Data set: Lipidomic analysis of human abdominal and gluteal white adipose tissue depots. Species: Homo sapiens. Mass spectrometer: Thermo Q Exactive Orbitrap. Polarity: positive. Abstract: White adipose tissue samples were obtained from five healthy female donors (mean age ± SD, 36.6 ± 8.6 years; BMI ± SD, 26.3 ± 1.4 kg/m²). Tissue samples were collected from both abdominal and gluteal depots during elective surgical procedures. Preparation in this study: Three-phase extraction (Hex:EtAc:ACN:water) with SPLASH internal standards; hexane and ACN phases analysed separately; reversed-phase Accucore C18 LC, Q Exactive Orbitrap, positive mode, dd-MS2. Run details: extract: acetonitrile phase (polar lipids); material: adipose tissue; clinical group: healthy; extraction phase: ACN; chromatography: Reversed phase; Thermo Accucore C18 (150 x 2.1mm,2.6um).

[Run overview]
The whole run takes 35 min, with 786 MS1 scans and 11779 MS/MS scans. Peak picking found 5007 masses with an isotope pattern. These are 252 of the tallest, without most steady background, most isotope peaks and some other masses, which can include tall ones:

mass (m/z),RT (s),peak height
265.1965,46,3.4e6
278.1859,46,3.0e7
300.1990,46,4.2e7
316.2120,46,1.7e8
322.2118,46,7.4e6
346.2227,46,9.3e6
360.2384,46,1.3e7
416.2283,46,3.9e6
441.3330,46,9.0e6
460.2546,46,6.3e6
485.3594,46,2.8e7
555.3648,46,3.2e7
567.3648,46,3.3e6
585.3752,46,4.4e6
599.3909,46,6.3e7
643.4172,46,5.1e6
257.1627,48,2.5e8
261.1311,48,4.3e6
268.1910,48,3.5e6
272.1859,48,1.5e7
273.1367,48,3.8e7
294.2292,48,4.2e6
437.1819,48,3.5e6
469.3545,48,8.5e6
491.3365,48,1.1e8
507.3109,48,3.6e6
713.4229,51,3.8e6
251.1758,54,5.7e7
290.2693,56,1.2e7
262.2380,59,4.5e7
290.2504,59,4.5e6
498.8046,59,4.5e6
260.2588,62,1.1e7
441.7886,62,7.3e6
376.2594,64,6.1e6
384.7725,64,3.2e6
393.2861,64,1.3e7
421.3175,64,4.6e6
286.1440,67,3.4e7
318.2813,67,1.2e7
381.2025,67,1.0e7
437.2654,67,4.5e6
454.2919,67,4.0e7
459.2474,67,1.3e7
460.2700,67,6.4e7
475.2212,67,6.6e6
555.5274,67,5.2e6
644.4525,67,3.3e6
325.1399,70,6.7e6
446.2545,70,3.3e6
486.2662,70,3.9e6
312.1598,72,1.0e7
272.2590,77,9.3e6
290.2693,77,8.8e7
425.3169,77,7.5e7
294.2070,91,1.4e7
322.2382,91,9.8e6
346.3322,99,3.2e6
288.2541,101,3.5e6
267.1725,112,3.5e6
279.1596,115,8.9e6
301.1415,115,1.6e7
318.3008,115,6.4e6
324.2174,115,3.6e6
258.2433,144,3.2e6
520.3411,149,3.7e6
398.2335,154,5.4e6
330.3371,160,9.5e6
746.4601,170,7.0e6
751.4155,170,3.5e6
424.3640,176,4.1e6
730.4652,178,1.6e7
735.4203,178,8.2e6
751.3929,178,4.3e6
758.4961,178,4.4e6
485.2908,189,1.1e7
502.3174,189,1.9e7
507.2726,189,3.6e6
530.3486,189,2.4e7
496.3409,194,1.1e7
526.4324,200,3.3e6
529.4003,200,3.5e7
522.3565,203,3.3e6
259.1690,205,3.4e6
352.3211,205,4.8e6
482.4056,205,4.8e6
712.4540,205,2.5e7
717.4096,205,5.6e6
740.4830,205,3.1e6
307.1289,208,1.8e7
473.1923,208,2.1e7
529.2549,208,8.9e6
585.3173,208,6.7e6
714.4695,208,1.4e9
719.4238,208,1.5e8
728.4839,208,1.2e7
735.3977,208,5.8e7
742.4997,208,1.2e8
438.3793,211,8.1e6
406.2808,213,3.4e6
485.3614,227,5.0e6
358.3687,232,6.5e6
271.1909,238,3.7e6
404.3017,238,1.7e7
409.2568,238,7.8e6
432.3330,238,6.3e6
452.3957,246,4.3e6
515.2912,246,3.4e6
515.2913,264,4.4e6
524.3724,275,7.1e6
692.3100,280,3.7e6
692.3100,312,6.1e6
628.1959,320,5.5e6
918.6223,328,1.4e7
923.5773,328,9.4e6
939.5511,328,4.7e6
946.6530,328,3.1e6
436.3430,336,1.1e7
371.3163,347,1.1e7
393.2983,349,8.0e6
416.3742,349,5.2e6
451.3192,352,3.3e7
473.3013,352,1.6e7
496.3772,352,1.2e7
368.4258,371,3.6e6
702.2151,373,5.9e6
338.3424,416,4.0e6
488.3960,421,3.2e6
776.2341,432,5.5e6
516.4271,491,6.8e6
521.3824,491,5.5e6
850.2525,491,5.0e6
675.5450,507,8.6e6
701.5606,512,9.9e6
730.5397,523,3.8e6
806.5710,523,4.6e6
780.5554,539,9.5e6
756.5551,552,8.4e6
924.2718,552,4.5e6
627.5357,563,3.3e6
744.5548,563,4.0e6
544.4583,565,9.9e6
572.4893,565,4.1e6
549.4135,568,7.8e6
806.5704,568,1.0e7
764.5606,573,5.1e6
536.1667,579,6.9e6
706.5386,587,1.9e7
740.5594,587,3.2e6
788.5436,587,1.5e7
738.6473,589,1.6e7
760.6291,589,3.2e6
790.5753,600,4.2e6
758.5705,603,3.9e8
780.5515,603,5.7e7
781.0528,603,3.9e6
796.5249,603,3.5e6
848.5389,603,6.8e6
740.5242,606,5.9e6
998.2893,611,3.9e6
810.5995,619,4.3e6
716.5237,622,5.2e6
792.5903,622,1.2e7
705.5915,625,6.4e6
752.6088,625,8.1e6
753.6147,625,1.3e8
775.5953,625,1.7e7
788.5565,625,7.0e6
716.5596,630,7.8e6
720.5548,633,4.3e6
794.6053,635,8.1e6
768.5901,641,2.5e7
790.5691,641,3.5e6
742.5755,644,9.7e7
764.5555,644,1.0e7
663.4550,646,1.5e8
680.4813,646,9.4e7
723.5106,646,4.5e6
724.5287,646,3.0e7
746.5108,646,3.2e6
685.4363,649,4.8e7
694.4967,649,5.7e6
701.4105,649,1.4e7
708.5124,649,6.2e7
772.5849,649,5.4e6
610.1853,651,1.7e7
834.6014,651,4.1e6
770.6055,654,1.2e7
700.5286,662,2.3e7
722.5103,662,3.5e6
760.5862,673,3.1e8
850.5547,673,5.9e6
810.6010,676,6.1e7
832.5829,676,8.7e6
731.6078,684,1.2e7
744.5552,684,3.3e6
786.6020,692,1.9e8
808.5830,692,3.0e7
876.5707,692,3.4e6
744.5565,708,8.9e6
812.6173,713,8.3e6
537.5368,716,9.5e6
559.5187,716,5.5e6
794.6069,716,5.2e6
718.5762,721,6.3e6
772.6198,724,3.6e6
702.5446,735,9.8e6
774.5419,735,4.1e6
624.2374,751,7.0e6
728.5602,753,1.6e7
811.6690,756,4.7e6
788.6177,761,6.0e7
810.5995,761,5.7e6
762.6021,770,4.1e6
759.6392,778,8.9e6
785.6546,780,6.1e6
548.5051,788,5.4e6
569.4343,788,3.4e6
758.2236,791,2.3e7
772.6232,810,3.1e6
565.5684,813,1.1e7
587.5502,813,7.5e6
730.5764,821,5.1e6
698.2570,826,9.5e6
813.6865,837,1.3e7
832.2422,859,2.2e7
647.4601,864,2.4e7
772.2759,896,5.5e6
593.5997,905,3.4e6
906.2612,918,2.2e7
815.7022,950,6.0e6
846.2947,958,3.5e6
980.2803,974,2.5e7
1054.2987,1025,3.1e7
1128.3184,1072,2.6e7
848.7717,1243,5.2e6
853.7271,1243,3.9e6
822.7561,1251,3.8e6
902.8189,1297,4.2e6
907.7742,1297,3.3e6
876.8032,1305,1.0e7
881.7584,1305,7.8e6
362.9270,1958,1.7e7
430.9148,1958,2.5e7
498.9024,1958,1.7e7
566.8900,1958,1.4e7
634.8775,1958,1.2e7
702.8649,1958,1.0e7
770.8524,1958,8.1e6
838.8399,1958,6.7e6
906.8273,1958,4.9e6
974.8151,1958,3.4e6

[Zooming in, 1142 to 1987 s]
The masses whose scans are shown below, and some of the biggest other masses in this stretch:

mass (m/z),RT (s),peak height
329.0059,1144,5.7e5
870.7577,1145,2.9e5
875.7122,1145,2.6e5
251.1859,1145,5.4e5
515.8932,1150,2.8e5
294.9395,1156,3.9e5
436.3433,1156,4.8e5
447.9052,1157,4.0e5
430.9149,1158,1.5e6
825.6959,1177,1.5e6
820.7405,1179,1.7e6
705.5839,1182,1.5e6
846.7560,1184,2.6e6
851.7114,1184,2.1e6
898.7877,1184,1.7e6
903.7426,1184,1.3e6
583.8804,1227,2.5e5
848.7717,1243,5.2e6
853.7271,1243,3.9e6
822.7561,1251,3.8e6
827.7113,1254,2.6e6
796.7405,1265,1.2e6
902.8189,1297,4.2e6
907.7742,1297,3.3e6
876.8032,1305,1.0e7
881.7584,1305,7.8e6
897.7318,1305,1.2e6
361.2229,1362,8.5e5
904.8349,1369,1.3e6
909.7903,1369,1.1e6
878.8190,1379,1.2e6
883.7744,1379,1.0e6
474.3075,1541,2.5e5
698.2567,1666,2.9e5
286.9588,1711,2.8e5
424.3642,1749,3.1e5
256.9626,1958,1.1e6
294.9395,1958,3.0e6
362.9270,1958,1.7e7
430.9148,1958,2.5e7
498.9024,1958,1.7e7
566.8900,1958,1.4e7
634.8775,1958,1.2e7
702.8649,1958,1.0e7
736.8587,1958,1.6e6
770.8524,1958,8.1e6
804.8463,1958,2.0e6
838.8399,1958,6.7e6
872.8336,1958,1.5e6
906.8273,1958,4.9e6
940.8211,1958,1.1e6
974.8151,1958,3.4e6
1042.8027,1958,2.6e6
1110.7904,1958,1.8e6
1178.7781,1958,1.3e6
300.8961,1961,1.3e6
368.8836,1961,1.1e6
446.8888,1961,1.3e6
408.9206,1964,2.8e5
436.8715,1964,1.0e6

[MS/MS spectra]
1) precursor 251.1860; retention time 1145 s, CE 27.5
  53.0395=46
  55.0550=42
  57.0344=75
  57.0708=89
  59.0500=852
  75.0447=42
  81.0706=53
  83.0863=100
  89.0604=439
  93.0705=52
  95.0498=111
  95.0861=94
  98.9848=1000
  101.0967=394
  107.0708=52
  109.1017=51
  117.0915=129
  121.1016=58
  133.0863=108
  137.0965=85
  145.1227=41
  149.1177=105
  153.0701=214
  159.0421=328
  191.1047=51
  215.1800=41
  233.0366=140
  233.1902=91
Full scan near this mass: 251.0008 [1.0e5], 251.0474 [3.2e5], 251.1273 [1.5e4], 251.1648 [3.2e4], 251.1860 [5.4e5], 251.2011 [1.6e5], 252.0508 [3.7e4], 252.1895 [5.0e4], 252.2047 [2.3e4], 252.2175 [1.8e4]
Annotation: Likely formula C12H26O5 ([M+H]+, ion C12H27O5+). The spectrum may be mixed.
Assigned peaks: m/z 53.0395 C4H5+ | m/z 55.0550 C4H7+ | m/z 57.0344 C3H5O+ | m/z 57.0708 C4H9+ | m/z 59.0500 C3H7O+ | m/z 75.0447 C3H7O2+ | m/z 81.0706 C6H9+ | m/z 83.0863 C6H11+ | m/z 89.0604 C4H9O2+ | m/z 93.0705 C7H9+ | m/z 95.0498 C6H7O+ | m/z 95.0861 C7H11+ | m/z 101.0967 C6H13O+ | m/z 107.0708 C4H11O3+ | m/z 109.1017 C8H13+ | m/z 117.0915 C6H13O2+ | m/z 121.1016 C9H13+ | m/z 133.0863 C6H13O3+ | m/z 137.0965 C9H13O+ | m/z 145.1227 C8H17O2+ | m/z 149.1177 C7H17O3+

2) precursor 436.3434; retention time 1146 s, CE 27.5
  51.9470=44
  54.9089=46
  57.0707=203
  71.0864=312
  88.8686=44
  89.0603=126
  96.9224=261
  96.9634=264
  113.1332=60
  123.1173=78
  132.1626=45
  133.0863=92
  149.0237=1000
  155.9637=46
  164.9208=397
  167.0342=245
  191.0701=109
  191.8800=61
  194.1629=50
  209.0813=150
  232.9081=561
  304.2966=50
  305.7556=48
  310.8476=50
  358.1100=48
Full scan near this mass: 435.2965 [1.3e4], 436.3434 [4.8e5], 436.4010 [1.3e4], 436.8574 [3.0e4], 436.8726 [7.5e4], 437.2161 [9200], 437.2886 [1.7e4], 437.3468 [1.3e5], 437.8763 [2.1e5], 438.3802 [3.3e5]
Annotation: [M+NH4]+ of C26H42O4; a weak lead is Diisononyl phthalate, CC(C)CCCCCCOC(=O)c1ccccc1C(=O)OCCCCCCC(C)C or something close to it.
Assigned peaks: m/z 57.0707 C4H9+ | m/z 71.0864 C5H11+ | m/z 113.1332 C8H17+ | m/z 123.1173 C9H15+ | m/z 149.0237 C8H5O3+ | m/z 167.0342 C8H7O4+ | m/z 191.0701 C11H11O3+ | m/z 209.0813 C11H13O4+
Structure candidates for C26H42O4 [M+NH4]+, most likely first: Diisononyl phthalate, CC(C)CCCCCCOC(=O)c1ccccc1C(=O)OCCCCCCC(C)C 0.26 | 3-O-pentadecyl 1-O-propyl benzene-1,3-dicarboxylate, CCCCCCCCCCCCCCCOC(=O)c1cccc(C(=O)OCCC)c1 0.03 | Dinonyl phthalate, CCCCCCCCCOC(=O)c1ccccc1C(=O)OCCCCCCCCC 0.03 | Octyl decyl phthalate, CCCCCCCCCCOC(=O)c1ccccc1C(=O)OCCCCCCCC 0.03 | other 0.65

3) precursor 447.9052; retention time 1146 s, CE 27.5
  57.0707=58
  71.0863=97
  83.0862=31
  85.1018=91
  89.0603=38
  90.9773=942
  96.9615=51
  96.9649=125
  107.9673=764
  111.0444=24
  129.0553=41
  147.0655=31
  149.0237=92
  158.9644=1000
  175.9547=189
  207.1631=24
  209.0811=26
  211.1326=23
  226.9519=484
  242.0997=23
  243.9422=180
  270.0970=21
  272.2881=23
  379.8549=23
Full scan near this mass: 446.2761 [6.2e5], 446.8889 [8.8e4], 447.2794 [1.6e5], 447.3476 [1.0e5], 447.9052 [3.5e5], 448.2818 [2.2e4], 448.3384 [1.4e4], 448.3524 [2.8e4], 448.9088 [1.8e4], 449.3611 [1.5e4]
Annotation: Likely inorganic or metal-containing ion.

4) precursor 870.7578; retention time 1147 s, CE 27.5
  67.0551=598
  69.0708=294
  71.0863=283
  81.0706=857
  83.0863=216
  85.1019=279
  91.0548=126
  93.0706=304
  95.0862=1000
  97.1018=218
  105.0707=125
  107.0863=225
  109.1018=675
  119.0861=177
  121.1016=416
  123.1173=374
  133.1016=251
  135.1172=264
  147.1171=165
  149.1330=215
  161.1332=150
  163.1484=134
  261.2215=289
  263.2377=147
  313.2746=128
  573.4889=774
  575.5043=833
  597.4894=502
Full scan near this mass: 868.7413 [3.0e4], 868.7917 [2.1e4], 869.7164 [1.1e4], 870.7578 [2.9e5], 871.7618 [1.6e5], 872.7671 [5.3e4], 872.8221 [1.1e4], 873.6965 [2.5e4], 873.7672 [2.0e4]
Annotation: [M+NH4]+ of TG 52:5, C55H96O6 (rule-based lipid annotation).
Assigned peaks: m/z 67.0551 C5H7+ | m/z 69.0708 C5H9+ | m/z 71.0863 C5H11+ | m/z 81.0706 C6H9+ | m/z 83.0863 C6H11+ | m/z 85.1019 C6H13+ | m/z 91.0548 C7H7+ | m/z 93.0706 C7H9+ | m/z 95.0862 C7H11+ | m/z 97.1018 C7H13+ | m/z 105.0707 C8H9+ | m/z 107.0863 C8H11+ | m/z 109.1018 C8H13+ | m/z 119.0861 C9H11+ | m/z 121.1016 C9H13+ | m/z 123.1173 C9H15+ | m/z 133.1016 C10H13+ | m/z 135.1172 C10H15+ | m/z 147.1171 C11H15+ | m/z 149.1330 C11H17+ | m/z 161.1332 C12H17+ | m/z 163.1484 C12H19+ | m/z 261.2215 C18H29O+ | m/z 263.2377 C18H31O+ | m/z 313.2746 C19H37O3+ | m/z 573.4889 C37H65O4+ | m/z 575.5043 C37H67O4+ | m/z 597.4894 C39H65O4+

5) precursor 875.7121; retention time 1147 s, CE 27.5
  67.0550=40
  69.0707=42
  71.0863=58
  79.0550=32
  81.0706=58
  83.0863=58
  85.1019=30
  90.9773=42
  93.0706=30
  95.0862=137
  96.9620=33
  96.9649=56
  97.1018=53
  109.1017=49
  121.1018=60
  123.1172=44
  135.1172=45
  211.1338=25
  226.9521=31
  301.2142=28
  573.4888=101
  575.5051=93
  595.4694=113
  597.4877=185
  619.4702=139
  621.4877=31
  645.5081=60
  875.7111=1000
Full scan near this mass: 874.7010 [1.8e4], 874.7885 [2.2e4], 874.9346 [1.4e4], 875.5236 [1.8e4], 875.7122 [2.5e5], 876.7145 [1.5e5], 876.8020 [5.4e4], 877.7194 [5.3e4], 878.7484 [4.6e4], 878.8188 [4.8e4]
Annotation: Elutes with scan 4, and the two masses fit one molecule, C55H96O6, as [M+NH4]+ there and [M+Na]+ here. That would make the ion C55H96NaO6+.
Assigned peaks: m/z 67.0550 C5H7+ | m/z 69.0707 C5H9+ | m/z 71.0863 C5H11+ | m/z 79.0550 C6H7+ | m/z 81.0706 C6H9+ | m/z 83.0863 C6H11+ | m/z 85.1019 C6H13+ | m/z 93.0706 C7H9+ | m/z 95.0862 C7H11+ | m/z 97.1018 C7H13+ | m/z 109.1017 C8H13+ | m/z 121.1018 C9H13+ | m/z 123.1172 C9H15+ | m/z 135.1172 C10H15+ | m/z 211.1338 C12H19O3+ | m/z 301.2142 C18H30NaO2+ | m/z 575.5051 C37H67O4+ | m/z 595.4694 C37H64NaO4+ | m/z 619.4702 C39H64NaO4+ | m/z 645.5081 C38H70NaO6+ | m/z 875.7111 C55H96NaO6+ precursor

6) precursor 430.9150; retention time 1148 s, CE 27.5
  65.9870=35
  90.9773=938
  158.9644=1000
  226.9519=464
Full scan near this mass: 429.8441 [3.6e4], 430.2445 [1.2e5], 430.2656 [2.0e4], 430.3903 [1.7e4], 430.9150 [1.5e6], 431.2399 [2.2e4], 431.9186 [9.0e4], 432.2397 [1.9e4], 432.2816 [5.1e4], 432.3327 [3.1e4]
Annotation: Likely salt cluster ion.

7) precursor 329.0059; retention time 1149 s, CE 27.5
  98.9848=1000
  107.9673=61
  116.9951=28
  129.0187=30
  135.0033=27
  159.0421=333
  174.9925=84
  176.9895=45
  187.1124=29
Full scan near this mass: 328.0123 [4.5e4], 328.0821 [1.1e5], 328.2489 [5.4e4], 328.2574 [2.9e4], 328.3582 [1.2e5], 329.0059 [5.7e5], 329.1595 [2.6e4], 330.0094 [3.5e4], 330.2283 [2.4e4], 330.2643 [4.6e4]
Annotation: Best ion formula, uncertain: C9H19Cl3O4P+. What was isolated is the M+2 isotope of that ion.

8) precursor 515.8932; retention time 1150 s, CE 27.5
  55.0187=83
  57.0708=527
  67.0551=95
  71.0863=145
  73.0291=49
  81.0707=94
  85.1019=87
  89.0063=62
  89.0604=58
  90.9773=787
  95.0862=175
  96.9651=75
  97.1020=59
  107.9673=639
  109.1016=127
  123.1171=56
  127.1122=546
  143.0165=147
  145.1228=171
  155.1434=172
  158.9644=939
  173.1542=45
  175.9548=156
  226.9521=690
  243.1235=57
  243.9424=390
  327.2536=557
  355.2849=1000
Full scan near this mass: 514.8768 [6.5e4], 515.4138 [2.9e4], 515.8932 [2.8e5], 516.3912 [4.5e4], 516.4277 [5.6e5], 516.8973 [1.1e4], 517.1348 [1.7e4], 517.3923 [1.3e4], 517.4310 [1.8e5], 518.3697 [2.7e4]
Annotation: Likely salt cluster ion: C6H6NO15Na8+.

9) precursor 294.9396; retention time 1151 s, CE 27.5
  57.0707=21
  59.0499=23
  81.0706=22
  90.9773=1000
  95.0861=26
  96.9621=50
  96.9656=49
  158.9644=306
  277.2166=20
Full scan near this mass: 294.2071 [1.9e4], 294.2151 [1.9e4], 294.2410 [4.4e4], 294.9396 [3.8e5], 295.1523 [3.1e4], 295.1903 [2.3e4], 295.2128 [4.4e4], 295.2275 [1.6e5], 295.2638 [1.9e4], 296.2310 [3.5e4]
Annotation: Likely salt cluster ion.

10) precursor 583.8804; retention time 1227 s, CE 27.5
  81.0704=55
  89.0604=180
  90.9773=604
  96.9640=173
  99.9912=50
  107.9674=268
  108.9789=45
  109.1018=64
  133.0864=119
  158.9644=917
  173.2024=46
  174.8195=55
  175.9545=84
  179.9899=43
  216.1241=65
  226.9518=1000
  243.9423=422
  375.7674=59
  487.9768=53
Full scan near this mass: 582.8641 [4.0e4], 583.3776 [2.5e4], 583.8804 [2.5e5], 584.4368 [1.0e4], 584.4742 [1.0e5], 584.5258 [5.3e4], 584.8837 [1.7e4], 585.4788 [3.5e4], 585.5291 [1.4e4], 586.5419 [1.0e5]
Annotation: Likely inorganic or metal-containing ion.

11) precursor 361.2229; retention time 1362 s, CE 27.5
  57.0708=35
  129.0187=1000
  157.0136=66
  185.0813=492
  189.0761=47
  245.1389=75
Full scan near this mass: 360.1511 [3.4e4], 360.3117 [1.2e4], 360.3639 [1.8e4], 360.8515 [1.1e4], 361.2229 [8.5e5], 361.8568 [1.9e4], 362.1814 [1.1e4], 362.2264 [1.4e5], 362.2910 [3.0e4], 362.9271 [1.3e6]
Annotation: [M+H]+ of C18H32O7, probably Tributyl citrate, CCCCOC(=O)CC(O)(CC(=O)OCCCC)C(=O)OCCCC.
Assigned peaks: m/z 129.0187 C5H5O4+ | m/z 157.0136 C6H5O5+ | m/z 185.0813 C9H13O4+ | m/z 189.0761 C8H13O5+ | m/z 245.1389 C12H21O5+ from *C(O)(CC(=O)OCCCC)C(=O)OCCCC
Structure candidates for C18H32O7 [M+H]+, most likely first: Tributyl citrate, CCCCOC(=O)CC(O)(CC(=O)OCCCC)C(=O)OCCCC 0.83 | tris(2-methylpropyl) 2-hydroxypropane-1,2,3-tricarboxylate, CC(C)COC(=O)CC(O)(CC(=O)OCC(C)C)C(=O)OCC(C)C 0.05 | other 0.12

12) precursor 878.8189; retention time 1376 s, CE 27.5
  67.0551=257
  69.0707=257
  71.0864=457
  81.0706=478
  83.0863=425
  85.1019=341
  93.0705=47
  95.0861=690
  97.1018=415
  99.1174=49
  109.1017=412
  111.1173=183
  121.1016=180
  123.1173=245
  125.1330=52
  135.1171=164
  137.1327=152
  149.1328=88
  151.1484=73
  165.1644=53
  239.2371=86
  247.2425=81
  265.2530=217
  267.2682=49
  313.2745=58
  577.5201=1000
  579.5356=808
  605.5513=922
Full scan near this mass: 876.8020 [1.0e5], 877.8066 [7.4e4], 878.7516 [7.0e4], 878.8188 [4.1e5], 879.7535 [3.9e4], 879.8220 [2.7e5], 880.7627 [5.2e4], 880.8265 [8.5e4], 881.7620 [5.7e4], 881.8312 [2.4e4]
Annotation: triacylglycerol; TG 52:1; C55H104O6; [M+NH4]+.
Assigned peaks: m/z 67.0551 C5H7+ | m/z 69.0707 C5H9+ | m/z 71.0864 C5H11+ | m/z 81.0706 C6H9+ | m/z 83.0863 C6H11+ | m/z 85.1019 C6H13+ | m/z 93.0705 C7H9+ | m/z 95.0861 C7H11+ | m/z 97.1018 C7H13+ | m/z 99.1174 C7H15+ | m/z 109.1017 C8H13+ | m/z 111.1173 C8H15+ | m/z 121.1016 C9H13+ | m/z 123.1173 C9H15+ | m/z 125.1330 C9H17+ | m/z 135.1171 C10H15+ | m/z 137.1327 C10H17+ | m/z 149.1328 C11H17+ | m/z 151.1484 C11H19+ | m/z 165.1644 C12H21+ | m/z 239.2371 C16H31O+ | m/z 247.2425 C18H31+ | m/z 265.2530 C18H33O+ | m/z 267.2682 C18H35O+ | m/z 313.2745 C19H37O3+ | m/z 577.5201 C37H69O4+ | m/z 579.5356 C37H71O4+ | m/z 605.5513 C39H73O4+

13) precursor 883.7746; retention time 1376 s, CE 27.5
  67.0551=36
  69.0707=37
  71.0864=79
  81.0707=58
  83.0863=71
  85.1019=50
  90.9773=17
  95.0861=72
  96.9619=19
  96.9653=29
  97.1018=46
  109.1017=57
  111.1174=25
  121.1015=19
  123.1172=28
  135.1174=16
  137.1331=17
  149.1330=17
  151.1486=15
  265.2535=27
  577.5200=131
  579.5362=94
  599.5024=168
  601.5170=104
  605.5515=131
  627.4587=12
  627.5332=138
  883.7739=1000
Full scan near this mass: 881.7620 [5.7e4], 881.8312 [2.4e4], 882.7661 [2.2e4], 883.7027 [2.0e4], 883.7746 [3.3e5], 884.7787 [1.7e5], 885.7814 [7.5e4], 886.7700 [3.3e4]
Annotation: Elutes with scan 12, and the two masses fit one molecule, C55H104O6, as [M+NH4]+ there and [M+Na]+ here. That would make the ion C55H104NaO6+.
Assigned peaks: m/z 67.0551 C5H7+ | m/z 69.0707 C5H9+ | m/z 71.0864 C5H11+ | m/z 81.0707 C6H9+ | m/z 83.0863 C6H11+ | m/z 85.1019 C6H13+ | m/z 95.0861 C7H11+ | m/z 97.1018 C7H13+ | m/z 109.1017 C8H13+ | m/z 111.1174 C8H15+ | m/z 121.1015 C9H13+ | m/z 123.1172 C9H15+ | m/z 135.1174 C10H15+ | m/z 137.1331 C10H17+ | m/z 149.1330 C11H17+ | m/z 151.1486 C11H19+ | m/z 265.2535 C18H33O+ | m/z 579.5362 C37H71O4+ | m/z 599.5024 C37H68NaO4+ | m/z 601.5170 C37H70NaO4+ | m/z 627.5332 C39H72NaO4+ | m/z 883.7739 C55H104NaO6+ precursor

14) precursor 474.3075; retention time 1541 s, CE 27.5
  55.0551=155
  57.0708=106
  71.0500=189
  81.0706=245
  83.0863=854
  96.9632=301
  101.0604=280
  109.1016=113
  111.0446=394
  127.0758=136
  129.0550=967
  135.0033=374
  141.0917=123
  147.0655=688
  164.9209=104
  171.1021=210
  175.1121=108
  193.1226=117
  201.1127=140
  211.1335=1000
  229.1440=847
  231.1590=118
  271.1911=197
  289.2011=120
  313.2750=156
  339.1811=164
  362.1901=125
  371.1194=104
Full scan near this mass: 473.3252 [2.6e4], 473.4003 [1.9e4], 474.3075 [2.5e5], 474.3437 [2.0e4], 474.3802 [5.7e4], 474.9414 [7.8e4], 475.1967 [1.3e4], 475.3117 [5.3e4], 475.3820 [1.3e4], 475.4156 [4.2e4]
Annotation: Best ion formula, uncertain: C24H44NO8+.
Assigned peaks: m/z 55.0551 C4H7+ | m/z 57.0708 C4H9+ | m/z 71.0500 C4H7O+ | m/z 81.0706 C6H9+ | m/z 83.0863 C6H11+ | m/z 101.0604 C5H9O2+ | m/z 109.1016 C8H13+ | m/z 111.0446 C6H7O2+ | m/z 127.0758 C7H11O2+ | m/z 129.0550 C6H9O3+ | m/z 141.0917 C8H13O2+ | m/z 147.0655 C6H11O4+ | m/z 171.1021 C9H15O3+ | m/z 175.1121 C12H15O+ | m/z 193.1226 C12H17O2+ | m/z 201.1127 C10H17O4+ | m/z 211.1335 C12H19O3+ | m/z 229.1440 C12H21O4+ | m/z 231.1590 C12H23O4+ | m/z 271.1911 C15H27O4+ | m/z 289.2011 C15H29O5+ | m/z 313.2750 C19H37O3+

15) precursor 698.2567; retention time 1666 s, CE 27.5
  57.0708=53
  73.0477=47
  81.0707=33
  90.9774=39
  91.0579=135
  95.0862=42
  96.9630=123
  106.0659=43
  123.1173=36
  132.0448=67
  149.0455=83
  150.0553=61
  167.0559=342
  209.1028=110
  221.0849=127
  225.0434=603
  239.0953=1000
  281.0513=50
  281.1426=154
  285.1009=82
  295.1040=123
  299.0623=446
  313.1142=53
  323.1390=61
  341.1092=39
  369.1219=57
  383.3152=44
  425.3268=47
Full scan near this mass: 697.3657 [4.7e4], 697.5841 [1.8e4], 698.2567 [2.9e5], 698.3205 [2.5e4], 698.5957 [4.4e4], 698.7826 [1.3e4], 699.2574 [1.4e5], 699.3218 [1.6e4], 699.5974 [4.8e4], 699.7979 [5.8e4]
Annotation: Likely siloxane background ion.

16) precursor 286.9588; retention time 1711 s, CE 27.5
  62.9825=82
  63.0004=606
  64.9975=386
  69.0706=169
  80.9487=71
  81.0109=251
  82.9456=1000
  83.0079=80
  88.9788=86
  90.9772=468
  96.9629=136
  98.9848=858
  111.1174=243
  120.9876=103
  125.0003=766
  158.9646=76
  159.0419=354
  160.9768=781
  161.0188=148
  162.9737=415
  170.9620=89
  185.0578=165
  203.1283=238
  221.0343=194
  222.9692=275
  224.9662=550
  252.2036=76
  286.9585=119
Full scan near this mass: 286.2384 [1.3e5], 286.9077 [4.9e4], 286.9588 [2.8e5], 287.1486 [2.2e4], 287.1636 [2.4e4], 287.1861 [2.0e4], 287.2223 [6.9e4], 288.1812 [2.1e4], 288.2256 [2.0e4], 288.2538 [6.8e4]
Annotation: Best ion formula, uncertain: C6H13Cl3O4P+. What was isolated is the M+2 isotope of that ion.

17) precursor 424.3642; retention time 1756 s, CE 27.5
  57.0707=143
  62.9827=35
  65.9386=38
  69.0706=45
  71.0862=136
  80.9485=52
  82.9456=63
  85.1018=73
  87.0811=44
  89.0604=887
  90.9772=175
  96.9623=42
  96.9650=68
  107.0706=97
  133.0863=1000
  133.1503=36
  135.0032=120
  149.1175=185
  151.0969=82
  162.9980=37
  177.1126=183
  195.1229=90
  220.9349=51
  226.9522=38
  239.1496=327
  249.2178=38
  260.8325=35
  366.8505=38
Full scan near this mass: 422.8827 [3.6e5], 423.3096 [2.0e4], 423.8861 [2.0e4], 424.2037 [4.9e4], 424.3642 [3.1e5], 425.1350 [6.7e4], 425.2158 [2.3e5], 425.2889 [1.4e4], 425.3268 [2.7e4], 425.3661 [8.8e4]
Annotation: Likely Laureth-5, CCCCCCCCCCCCOCCOCCOCCOCCOCCO or a close isomer (C22H46O6, [M+NH4]+).
Assigned peaks: m/z 57.0707 C4H9+ | m/z 69.0706 C5H9+ | m/z 71.0862 C5H11+ | m/z 85.1018 C6H13+ | m/z 87.0811 C5H11O+ | m/z 107.0706 C4H11O3+ | m/z 149.1175 C7H17O3+ | m/z 151.0969 C6H15O4+ | m/z 195.1229 C8H19O5+ | m/z 239.1496 C10H23O6+
Structure candidates for C22H46O6 [M+NH4]+, most likely first: Laureth-5, CCCCCCCCCCCCOCCOCCOCCOCCOCCO 0.28 | CCCCCCCCCCC(C)OCCOCCOCCOCCOCCO 0.11 | other 0.61

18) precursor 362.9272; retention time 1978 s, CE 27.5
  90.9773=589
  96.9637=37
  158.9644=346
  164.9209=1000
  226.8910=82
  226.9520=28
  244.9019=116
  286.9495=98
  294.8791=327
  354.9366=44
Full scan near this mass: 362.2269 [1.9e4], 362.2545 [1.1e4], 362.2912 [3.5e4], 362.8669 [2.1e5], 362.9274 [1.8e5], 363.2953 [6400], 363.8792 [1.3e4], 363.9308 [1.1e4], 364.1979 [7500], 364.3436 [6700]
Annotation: Likely salt cluster ion. The spectrum may be mixed.

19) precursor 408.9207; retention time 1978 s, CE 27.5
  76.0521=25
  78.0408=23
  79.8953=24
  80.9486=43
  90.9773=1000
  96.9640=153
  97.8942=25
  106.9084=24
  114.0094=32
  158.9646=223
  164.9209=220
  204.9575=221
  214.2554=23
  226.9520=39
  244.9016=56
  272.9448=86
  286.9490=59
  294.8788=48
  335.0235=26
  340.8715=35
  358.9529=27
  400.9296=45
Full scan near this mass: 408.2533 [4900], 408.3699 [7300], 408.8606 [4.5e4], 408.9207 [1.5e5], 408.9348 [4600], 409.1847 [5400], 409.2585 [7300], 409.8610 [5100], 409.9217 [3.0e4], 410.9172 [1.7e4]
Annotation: Likely inorganic or metal-containing ion.

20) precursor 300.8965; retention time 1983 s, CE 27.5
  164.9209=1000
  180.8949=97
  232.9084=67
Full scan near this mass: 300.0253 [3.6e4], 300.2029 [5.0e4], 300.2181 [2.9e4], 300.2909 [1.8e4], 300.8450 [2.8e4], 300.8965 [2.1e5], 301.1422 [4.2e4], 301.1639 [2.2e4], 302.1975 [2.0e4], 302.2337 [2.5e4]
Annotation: Likely inorganic or metal-containing ion.

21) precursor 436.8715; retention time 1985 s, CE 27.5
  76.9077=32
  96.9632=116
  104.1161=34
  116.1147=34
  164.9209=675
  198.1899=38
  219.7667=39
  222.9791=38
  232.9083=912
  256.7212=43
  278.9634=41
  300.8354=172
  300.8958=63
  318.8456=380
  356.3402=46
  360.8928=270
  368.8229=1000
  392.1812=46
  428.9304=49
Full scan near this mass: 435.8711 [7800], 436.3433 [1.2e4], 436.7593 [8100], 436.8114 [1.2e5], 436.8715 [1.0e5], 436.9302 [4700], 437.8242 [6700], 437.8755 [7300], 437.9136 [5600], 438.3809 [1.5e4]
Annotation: Likely inorganic or metal-containing ion. The spectrum may be mixed.

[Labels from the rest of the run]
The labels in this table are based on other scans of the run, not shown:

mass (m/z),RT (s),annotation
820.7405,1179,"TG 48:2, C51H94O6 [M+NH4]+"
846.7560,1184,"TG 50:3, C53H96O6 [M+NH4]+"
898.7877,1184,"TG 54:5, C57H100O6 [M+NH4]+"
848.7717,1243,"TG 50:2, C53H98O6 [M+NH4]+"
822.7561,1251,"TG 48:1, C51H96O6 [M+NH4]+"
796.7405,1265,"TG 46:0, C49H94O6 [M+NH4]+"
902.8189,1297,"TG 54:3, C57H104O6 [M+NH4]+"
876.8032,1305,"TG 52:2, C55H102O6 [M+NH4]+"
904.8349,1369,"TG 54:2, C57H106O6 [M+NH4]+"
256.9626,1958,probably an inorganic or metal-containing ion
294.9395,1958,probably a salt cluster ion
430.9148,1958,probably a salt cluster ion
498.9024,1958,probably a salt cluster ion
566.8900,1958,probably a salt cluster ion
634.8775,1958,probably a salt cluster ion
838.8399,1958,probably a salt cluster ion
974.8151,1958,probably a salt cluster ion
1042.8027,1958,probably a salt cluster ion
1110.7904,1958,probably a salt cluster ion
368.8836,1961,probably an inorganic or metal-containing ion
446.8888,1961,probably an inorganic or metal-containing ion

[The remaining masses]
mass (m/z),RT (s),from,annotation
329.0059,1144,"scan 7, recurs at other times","perhaps an isotope peak of C9H19Cl3O4P+ (perhaps background, or a peak's tail)"
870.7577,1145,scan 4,"TG 52:5, C55H96O6 [M+NH4]+"
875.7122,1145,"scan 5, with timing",probably [M+Na]+ of the molecule that gives 870.7577 (TG 52:5)
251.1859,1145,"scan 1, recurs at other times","probably C12H26O5 [M+H]+ (the spectrum may be mixed) (perhaps background, or a peak's tail)"
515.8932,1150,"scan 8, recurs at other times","probably a salt cluster ion (perhaps background, or a peak's tail)"
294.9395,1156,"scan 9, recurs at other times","probably a salt cluster ion (perhaps background, or a peak's tail)"
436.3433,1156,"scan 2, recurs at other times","tentatively Diisononyl phthalate or an isomer, C26H42O4 [M+NH4]+, usually a lab contaminant (perhaps background, or a peak's tail)"
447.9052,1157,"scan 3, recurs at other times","probably an inorganic or metal-containing ion (perhaps background, or a peak's tail)"
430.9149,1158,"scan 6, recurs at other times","probably a salt cluster ion (perhaps background, or a peak's tail)"
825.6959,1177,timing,probably [M+Na]+ of the molecule that gives 820.7405 (TG 48:2)
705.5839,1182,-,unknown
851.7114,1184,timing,probably [M+Na]+ of the molecule that gives 846.7560 (TG 50:3)
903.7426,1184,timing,probably [M+Na]+ of the molecule that gives 898.7877 (TG 54:5)
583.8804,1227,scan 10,probably an inorganic or metal-containing ion
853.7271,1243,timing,probably [M+Na]+ of the molecule that gives 848.7717 (TG 50:2)
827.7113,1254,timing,probably [M+Na]+ of the molecule that gives 822.7561 (TG 48:1)
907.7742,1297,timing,probably [M+Na]+ of the molecule that gives 902.8189 (TG 54:3)
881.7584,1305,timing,probably [M+Na]+ of the molecule that gives 876.8032 (TG 52:2)
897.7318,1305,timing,probably [M+K]+ of the molecule that gives 876.8032 (TG 52:2)
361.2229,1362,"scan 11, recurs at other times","likely Tributyl citrate, C18H32O7 [M+H]+, usually a lab contaminant (perhaps background, or a peak's tail)"
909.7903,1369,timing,probably [M+Na]+ of the molecule that gives 904.8349 (TG 54:2)
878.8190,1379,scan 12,"TG 52:1, C55H104O6 [M+NH4]+"
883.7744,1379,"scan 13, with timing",probably [M+Na]+ of the molecule that gives 878.8190 (TG 52:1)
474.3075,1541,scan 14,tentatively C24H44NO8+
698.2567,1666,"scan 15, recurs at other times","probably a siloxane background ion (perhaps background, or a peak's tail)"
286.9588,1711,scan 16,perhaps an isotope peak of C6H13Cl3O4P+
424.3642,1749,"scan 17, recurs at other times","likely Laureth-5 or an isomer, C22H46O6 [M+NH4]+, usually a lab contaminant (perhaps background, or a peak's tail)"
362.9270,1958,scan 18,probably a salt cluster ion
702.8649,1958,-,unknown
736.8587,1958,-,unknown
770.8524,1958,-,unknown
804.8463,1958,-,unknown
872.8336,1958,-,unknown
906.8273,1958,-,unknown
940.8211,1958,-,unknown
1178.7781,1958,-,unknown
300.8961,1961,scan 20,probably an inorganic or metal-containing ion
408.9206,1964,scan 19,probably an inorganic or metal-containing ion
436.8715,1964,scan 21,probably an inorganic or metal-containing ion

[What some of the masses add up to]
- At 1145 s, 2 masses probably come from one molecule, TG 52:5 (C55H96O6): 870.7577 [M+NH4]+ and 875.7122 [M+Na]+.
- At 1179 s, 2 masses probably come from one molecule, TG 48:2 (C51H94O6): 820.7405 [M+NH4]+ and 825.6959 [M+Na]+.
- At 1184 s, 2 masses probably come from one molecule, TG 50:3 (C53H96O6): 846.7560 [M+NH4]+ and 851.7114 [M+Na]+.
- At 1184 s, 2 masses probably come from one molecule, TG 54:5 (C57H100O6): 898.7877 [M+NH4]+ and 903.7426 [M+Na]+.
- At 1243 s, 2 masses probably come from one molecule, TG 50:2 (C53H98O6): 848.7717 [M+NH4]+ and 853.7271 [M+Na]+.
- At 1251 s, 2 masses probably come from one molecule, TG 48:1 (C51H96O6): 822.7561 [M+NH4]+ and 827.7113 [M+Na]+.
- At 1297 s, 2 masses probably come from one molecule, TG 54:3 (C57H104O6): 902.8189 [M+NH4]+ and 907.7742 [M+Na]+.
- At 1305 s, 3 masses probably come from one molecule, TG 52:2 (C55H102O6): 876.8032 [M+NH4]+, 881.7584 [M+Na]+ and 897.7318 [M+K]+.
- At 1369 s, 2 masses probably come from one molecule, TG 54:2 (C57H106O6): 904.8349 [M+NH4]+ and 909.7903 [M+Na]+.
- At 1379 s, 2 masses probably come from one molecule, TG 52:1 (C55H104O6): 878.8190 [M+NH4]+ and 883.7744 [M+Na]+.